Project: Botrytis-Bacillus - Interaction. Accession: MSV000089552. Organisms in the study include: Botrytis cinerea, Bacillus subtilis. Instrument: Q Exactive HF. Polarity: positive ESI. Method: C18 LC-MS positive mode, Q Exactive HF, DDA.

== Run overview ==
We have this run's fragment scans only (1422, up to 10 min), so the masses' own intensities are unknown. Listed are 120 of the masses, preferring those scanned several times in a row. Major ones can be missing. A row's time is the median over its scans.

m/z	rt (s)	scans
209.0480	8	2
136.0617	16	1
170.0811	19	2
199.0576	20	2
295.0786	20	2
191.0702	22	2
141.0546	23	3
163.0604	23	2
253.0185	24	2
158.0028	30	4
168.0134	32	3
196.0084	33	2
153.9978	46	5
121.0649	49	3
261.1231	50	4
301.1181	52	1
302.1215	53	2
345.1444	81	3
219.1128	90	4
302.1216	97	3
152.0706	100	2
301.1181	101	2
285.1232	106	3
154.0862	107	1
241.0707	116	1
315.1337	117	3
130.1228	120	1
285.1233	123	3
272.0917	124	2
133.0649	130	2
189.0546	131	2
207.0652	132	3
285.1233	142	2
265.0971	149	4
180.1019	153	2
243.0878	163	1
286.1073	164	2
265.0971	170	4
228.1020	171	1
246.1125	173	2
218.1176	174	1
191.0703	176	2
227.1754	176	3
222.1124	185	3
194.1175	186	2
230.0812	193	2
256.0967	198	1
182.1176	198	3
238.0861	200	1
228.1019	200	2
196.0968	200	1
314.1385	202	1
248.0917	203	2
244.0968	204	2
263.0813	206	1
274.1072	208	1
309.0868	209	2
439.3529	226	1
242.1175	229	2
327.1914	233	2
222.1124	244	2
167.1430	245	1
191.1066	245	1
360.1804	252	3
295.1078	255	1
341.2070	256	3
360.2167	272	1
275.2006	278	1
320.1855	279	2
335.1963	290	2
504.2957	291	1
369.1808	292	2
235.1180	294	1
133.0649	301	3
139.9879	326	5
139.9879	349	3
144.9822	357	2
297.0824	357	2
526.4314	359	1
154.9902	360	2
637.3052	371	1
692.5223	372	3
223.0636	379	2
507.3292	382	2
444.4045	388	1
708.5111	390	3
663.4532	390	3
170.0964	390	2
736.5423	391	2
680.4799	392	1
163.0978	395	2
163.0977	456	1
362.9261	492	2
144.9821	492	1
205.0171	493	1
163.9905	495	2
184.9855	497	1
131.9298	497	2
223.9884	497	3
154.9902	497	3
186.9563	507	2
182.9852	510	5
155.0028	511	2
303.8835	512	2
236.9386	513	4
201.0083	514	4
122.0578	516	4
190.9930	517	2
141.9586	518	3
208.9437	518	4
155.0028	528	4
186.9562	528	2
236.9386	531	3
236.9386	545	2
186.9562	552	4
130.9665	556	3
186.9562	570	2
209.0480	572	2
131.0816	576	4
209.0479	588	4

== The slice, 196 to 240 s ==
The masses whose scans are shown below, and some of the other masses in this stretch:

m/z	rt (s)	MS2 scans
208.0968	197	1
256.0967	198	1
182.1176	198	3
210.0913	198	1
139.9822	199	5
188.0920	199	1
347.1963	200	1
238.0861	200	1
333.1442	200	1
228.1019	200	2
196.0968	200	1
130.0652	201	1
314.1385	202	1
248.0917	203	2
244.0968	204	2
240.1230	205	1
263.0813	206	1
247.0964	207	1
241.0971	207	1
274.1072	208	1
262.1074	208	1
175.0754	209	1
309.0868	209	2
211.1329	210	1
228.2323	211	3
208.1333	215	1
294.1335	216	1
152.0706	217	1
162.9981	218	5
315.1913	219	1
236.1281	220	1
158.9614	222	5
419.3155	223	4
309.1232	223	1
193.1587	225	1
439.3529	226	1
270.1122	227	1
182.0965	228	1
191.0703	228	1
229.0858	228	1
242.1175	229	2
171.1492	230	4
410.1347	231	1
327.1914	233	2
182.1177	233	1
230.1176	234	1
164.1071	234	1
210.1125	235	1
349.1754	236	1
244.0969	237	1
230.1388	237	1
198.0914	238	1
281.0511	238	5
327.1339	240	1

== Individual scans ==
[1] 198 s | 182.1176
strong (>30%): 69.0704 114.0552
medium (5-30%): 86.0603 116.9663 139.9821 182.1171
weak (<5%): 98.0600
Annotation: C10H16NO2+; most likely C10H15NO2 as [M+H]+. No structure assigned. A better scan would help confirm this. Confidence 0.86.
Peak formulas, by exact mass: 69.0704: C5H9+ | 86.0603: C4H8NO+ (loss of C6H8O) | 98.0600: C5H8NO+ (loss of C5H8O) | 114.0552: C5H8NO2+ (loss of C5H8) | 182.1171: precursor

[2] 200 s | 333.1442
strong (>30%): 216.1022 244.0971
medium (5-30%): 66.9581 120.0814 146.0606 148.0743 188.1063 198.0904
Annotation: Ion formula C17H21N2O5+; adduct and structure open. Confidence 0.96. Class: Carboxylic acids and derivatives.
Peak formulas, by exact mass: 120.0814: C8H10N+ | 146.0606: C9H8NO+ | 216.1022: C13H14NO2+ | 244.0971: C14H14NO3+ (loss of C3H7NO2)

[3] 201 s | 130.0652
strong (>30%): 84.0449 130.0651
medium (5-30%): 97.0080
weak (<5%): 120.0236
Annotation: Best ion formula, uncertain: C9H8N+. Much of the strong signal is not assigned to this ion.

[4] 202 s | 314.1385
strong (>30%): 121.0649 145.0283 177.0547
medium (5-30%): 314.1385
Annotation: Ion formula C18H20NO4+; adduct and structure open. Confidence 1.00. Class: Phenols.
Peak formulas, by exact mass: 121.0649: C8H9O+ | 145.0283: C9H5O2+ | 177.0547: C10H9O3+ | 314.1385: precursor

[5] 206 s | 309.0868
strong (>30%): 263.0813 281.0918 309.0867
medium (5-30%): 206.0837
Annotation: [M+H]+ of C17H12N2O4, probably Flazin, O=C(O)c1cc2c([nH]c3ccccc32)c(-c2ccc(CO)o2)n1. Confidence 0.76.
Peak formulas, by exact mass: 263.0813: C16H11N2O2+ (loss of CH2O2) | 281.0918: C16H13N2O3+ (loss of CO) | 309.0867: precursor
Ranked candidates for C17H12N2O4 [M+H]+: Flazin, O=C(O)c1cc2c([nH]c3ccccc32)c(-c2ccc(CO)o2)n1 76% | not listed 24%

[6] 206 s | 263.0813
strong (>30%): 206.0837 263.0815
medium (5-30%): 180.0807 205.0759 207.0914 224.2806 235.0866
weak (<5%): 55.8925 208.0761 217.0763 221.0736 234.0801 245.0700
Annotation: Ion formula C16H11N2O2+; adduct and structure open. Confidence 1.00.
Peak formulas, by exact mass: 180.0807: C13H10N+ (loss of C3HNO2) | 205.0759: C14H9N2+ (loss of C2H2O2) | 206.0837: C14H10N2+• | 207.0914: C14H11N2+ (loss of C2O2) | 208.0761: C14H10NO+ (loss of C2HNO) | 217.0763: C15H9N2+ (loss of CH2O2) | 235.0866: C15H11N2O+ (loss of CO) | 263.0815: precursor

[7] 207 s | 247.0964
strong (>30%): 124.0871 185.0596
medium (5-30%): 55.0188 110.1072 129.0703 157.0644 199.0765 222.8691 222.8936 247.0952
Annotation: Ion formula C14H15O4+; adduct and structure open. A better scan would help confirm this. Confidence 0.98.
Peak formulas, by exact mass: 55.0188: C3H3O+ | 129.0703: C10H9+ | 157.0644: C11H9O+ (loss of C3H6O3) | 185.0596: C12H9O2+ (loss of C2H6O2) | 199.0765: C13H11O2+ (loss of CH4O2) | 247.0952: precursor

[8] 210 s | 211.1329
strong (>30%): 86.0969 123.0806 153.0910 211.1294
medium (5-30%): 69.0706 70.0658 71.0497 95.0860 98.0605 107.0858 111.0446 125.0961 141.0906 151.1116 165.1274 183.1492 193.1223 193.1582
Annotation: Neutral losses: C2H4O2 to 151.1116. Low-mass fragments fit 165.1274 C11H17O+, 151.1116 C10H15O+, 125.0961 C8H13O+, 123.0806 C8H11O+, 111.0446 C6H7O2+, 107.0858 C8H11+, 95.0860 C7H11+, 86.0969 C5H12N+, 71.0497 C4H7O+. Often a marker: 86.0969 (leucine or isoleucine immonium); isomers are possible.

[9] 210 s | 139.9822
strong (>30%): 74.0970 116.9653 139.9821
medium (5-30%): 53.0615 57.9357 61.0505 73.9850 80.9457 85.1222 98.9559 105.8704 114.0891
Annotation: Reads as inorganic or metal-containing ion. Confidence 0.80.

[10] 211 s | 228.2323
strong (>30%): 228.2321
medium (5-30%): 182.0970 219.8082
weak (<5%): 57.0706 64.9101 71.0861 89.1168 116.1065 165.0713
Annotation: Best ion formula, uncertain: C14H30NO+.

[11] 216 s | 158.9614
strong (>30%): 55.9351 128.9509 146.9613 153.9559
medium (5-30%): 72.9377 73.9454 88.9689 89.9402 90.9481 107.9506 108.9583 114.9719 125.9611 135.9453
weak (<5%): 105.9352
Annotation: Reads as salt cluster ion. Confidence 0.80.

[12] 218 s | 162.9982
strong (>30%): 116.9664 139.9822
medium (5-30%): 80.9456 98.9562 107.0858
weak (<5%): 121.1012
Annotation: Reads as inorganic or metal-containing ion. Confidence 0.80.

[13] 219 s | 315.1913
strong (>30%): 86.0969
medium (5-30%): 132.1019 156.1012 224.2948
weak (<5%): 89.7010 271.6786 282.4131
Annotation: C15H27N2O5+; most likely C15H26N2O5 as [M+H]+. No structure assigned. Confidence 0.98. Class: Carboxylic acids and derivatives.
Peak formulas, by exact mass: 86.0969: C5H12N+ | 132.1019: C6H14NO2+

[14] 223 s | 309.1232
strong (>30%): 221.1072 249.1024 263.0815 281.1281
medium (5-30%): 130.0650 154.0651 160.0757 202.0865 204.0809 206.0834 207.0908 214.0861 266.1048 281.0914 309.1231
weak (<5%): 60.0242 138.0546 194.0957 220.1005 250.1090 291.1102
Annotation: C18H17N2O3+; most likely C18H16N2O3 as [M+H]+. No structure assigned. Confidence 0.78.
Peak formulas, by exact mass: 130.0650: C9H8N+ | 138.0546: C7H8NO2+ | 154.0651: C11H8N+ | 160.0757: C10H10NO+ | 202.0865: C12H12NO2+ | 204.0809: C15H10N+ | 206.0834: C14H10N2+• | 214.0861: C13H12NO2+ (loss of C5H5NO) | 221.1072: C15H13N2+ (loss of C3H4O3) | 249.1024: C16H13N2O+ (loss of C2H4O2) | 263.0815: C16H11N2O2+ (loss of C2H6O) | 281.1281: C17H17N2O2+ (loss of CO) | 309.1231: precursor

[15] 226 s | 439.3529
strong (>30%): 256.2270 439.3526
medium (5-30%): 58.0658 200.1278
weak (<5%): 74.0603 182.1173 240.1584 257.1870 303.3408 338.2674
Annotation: [M+H]+ of C25H46N2O4; best candidate, uncertain: CC1(C)CC2(CC(C)(C)N1)OC1(CCCCCCCCCCC1)N(CC(O)CO)C2=O. Confidence 0.62. Class: Azaspirodecane derivatives.
Peak formulas, by exact mass: 58.0658: C3H8N+ | 74.0603: C3H8NO+ | 182.1173: C10H16NO2+ | 200.1278: C10H18NO3+ | 256.2270: C15H30NO2+ | 257.1870: C13H25N2O3+ | 439.3526: precursor
Ranked candidates for C25H46N2O4 [M+H]+: CC1(C)CC2(CC(C)(C)N1)OC1(CCCCCCCCCCC1)N(CC(O)CO)C2=O 62% | not listed 38%

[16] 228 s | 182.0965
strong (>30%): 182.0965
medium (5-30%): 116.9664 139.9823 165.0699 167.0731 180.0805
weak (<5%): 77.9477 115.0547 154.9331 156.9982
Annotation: C13H12N+; most likely C13H11N as [M+H]+. No structure assigned.

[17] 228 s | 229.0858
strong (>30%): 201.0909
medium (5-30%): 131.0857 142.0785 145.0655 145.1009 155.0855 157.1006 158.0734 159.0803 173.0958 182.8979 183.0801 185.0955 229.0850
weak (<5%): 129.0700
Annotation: Ion formula C14H13O3+; adduct and structure open. Confidence 1.00.
Peak formulas, by exact mass: 129.0700: C10H9+ | 131.0857: C10H11+ (loss of C4H2O3) | 145.0655: C10H9O+ (loss of C4H4O2) | 145.1009: C11H13+ (loss of C3O3) | 155.0855: C12H11+ (loss of C2H2O3) | 157.1006: C12H13+ (loss of C2O3) | 159.0803: C11H11O+ (loss of C3H2O2) | 173.0958: C12H13O+ (loss of C2O2) | 183.0801: C13H11O+ (loss of CH2O2) | 185.0955: C13H13O+ (loss of CO2) | 201.0909: C13H13O2+ (loss of CO) | 229.0850: precursor
Ranked candidates: trioxsalen, Cc1cc2cc3c(C)cc(=O)oc3c(C)c2o1 as [M+H]+ 27% | CC12CCCC(C=O)=C1C(=O)OC2c1ccoc1 as [M+H-H2O]+ 8% | Cc1c2c(cc3c1C(=O)C(C)(O)C3)COC(=O)C2 as [M+H-H2O]+ 6% | Cc1c2c(cc3c1C(=O)C(C)(O)C3)C(=O)OCC2 as [M+H-H2O]+ 4% | not listed 55%

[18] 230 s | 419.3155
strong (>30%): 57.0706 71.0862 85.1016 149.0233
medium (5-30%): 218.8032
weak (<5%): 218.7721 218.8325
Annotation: C26H43O4+; most likely C26H42O4 as [M+H]+. No structure assigned. Confidence 0.96. Class: Benzene and substituted derivatives.
Peak formulas, by exact mass: 57.0706: C4H9+ | 71.0862: C5H11+ | 85.1016: C6H13+ | 149.0233: C8H5O3+

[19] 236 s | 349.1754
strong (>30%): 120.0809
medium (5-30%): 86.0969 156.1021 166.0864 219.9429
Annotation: C18H25N2O5+; most likely C18H24N2O5 as [M+H]+. No structure assigned. Confidence 0.90. Class: Carboxylic acids and derivatives.
Peak formulas, by exact mass: 86.0969: C5H12N+ | 120.0809: C8H10N+ | 156.1021: C8H14NO2+ | 166.0864: C9H12NO2+

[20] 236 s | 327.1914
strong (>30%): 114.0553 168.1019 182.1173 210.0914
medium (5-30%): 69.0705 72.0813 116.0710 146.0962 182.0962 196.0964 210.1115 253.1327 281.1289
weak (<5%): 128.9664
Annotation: Best ion formula, uncertain: C16H27N2O5+. Confidence 0.61.
Peak formulas, by exact mass: 69.0705: C5H9+ | 72.0813: C4H10N+ | 114.0553: C5H8NO2+ | 116.0710: C5H10NO2+ | 146.0962: C10H12N+ | 168.1019: C9H14NO2+ | 182.0962: C13H12N+ | 182.1173: C10H16NO2+ | 196.0964: C10H14NO3+ | 210.0914: C14H12NO+

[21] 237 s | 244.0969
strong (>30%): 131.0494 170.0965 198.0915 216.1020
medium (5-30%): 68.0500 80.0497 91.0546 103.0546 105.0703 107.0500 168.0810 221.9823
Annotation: [M+H]+ of C14H13NO3, probably 2-(2-formylpyrrol-1-yl)-3-phenylpropanoic acid, O=Cc1cccn1C(Cc1ccccc1)C(=O)O. Confidence 0.71.
Peak formulas, by exact mass: 68.0500: C4H6N+ | 80.0497: C5H6N+ | 91.0546: C7H7+ benzyl/tropylium | 103.0546: C8H7+ | 105.0703: C8H9+ | 107.0500: C7H7O+ | 131.0494: C9H7O+ | 168.0810: C12H10N+ (loss of C2H4O3) | 170.0965: C12H12N+ (loss of C2H2O3) | 198.0915: C13H12NO+ (loss of CH2O2) | 216.1020: C13H14NO2+ (loss of CO)
Ranked candidates for C14H13NO3 [M+H]+: 2-(2-formylpyrrol-1-yl)-3-phenylpropanoic acid, O=Cc1cccn1C(Cc1ccccc1)C(=O)O 71% | O=C(O)C1=CCC2C(Cc3ccccc3)C(=O)N12 4% | not listed 25%

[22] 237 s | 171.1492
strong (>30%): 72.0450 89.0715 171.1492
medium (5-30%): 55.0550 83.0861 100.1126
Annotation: C9H19N2O+; most likely C9H18N2O as [M+H]+. No structure assigned. Confidence 0.90.
Peak formulas, by exact mass: 55.0550: C4H7+ | 72.0450: C3H6NO+ (loss of C6H13N) | 83.0861: C6H11+ (loss of C3H8N2O) | 89.0715: C3H9N2O+ (loss of C6H10) | 100.1126: C6H14N+ (loss of C3H5NO) | 171.1492: precursor
Ranked candidates for C9H18N2O [M+H]+: 3-Cyclohexyl-1,1-dimethylurea, CN(C)C(=O)NC1CCCCC1 28% | not listed 72%

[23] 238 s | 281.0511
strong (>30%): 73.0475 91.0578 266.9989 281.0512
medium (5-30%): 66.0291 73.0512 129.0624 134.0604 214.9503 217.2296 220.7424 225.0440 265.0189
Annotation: Reads as siloxane background ion. Confidence 0.95.

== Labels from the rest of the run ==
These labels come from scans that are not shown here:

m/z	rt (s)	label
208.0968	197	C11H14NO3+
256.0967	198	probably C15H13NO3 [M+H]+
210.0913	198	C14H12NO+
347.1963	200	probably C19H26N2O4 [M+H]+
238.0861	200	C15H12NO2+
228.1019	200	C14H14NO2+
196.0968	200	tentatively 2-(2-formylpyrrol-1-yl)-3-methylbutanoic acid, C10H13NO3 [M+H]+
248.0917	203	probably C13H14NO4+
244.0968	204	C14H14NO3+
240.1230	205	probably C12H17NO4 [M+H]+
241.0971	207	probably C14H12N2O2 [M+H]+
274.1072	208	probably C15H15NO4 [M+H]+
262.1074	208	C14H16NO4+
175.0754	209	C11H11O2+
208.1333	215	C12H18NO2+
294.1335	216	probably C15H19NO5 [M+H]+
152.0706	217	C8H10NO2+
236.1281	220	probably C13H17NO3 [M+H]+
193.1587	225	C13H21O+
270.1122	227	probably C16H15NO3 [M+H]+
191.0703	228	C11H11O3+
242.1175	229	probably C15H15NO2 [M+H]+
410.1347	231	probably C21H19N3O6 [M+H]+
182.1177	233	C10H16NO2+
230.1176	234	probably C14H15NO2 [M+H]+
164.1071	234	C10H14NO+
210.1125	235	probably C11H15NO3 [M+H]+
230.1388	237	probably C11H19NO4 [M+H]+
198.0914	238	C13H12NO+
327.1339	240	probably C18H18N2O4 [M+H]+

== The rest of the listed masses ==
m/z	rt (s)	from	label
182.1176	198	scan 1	probably C10H15NO2 [M+H]+
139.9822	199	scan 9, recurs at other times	probably an inorganic or metal-containing ion (perhaps background, or a peak's tail)
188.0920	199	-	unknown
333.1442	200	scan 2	C17H21N2O5+
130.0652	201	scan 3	tentatively C9H8N+ (the spectrum may be mixed)
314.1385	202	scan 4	C18H20NO4+
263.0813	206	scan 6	C16H11N2O2+
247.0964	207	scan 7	probably C14H15O4+
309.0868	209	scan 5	likely Flazin, C17H12N2O4 [M+H]+
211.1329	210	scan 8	unknown
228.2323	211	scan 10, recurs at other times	tentatively C14H30NO+ (perhaps background, or a peak's tail)
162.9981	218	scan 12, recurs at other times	probably an inorganic or metal-containing ion (perhaps background, or a peak's tail)
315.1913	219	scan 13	probably C15H26N2O5 [M+H]+
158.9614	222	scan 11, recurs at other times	probably a salt cluster ion (perhaps background, or a peak's tail)
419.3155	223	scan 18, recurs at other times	probably C26H42O4 [M+H]+ (perhaps background, or a peak's tail)
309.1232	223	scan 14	probably C18H16N2O3 [M+H]+
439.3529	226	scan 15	tentatively CC1(C)CC2(CC(C)(C)N1)OC1(CCCCCCCCCCC1)N(CC(O)CO)C2=O, C25H46N2O4 [M+H]+, usually a lab contaminant
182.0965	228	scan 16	probably C13H11N [M+H]+
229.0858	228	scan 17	C14H13O3+
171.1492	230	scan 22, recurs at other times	probably C9H18N2O [M+H]+ (perhaps background, or a peak's tail)
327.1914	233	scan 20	tentatively C16H27N2O5+
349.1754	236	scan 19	probably C18H24N2O5 [M+H]+
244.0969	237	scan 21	likely 2-(2-formylpyrrol-1-yl)-3-phenylpropanoic acid, C14H13NO3 [M+H]+
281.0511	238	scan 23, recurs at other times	probably a siloxane background ion (perhaps background, or a peak's tail)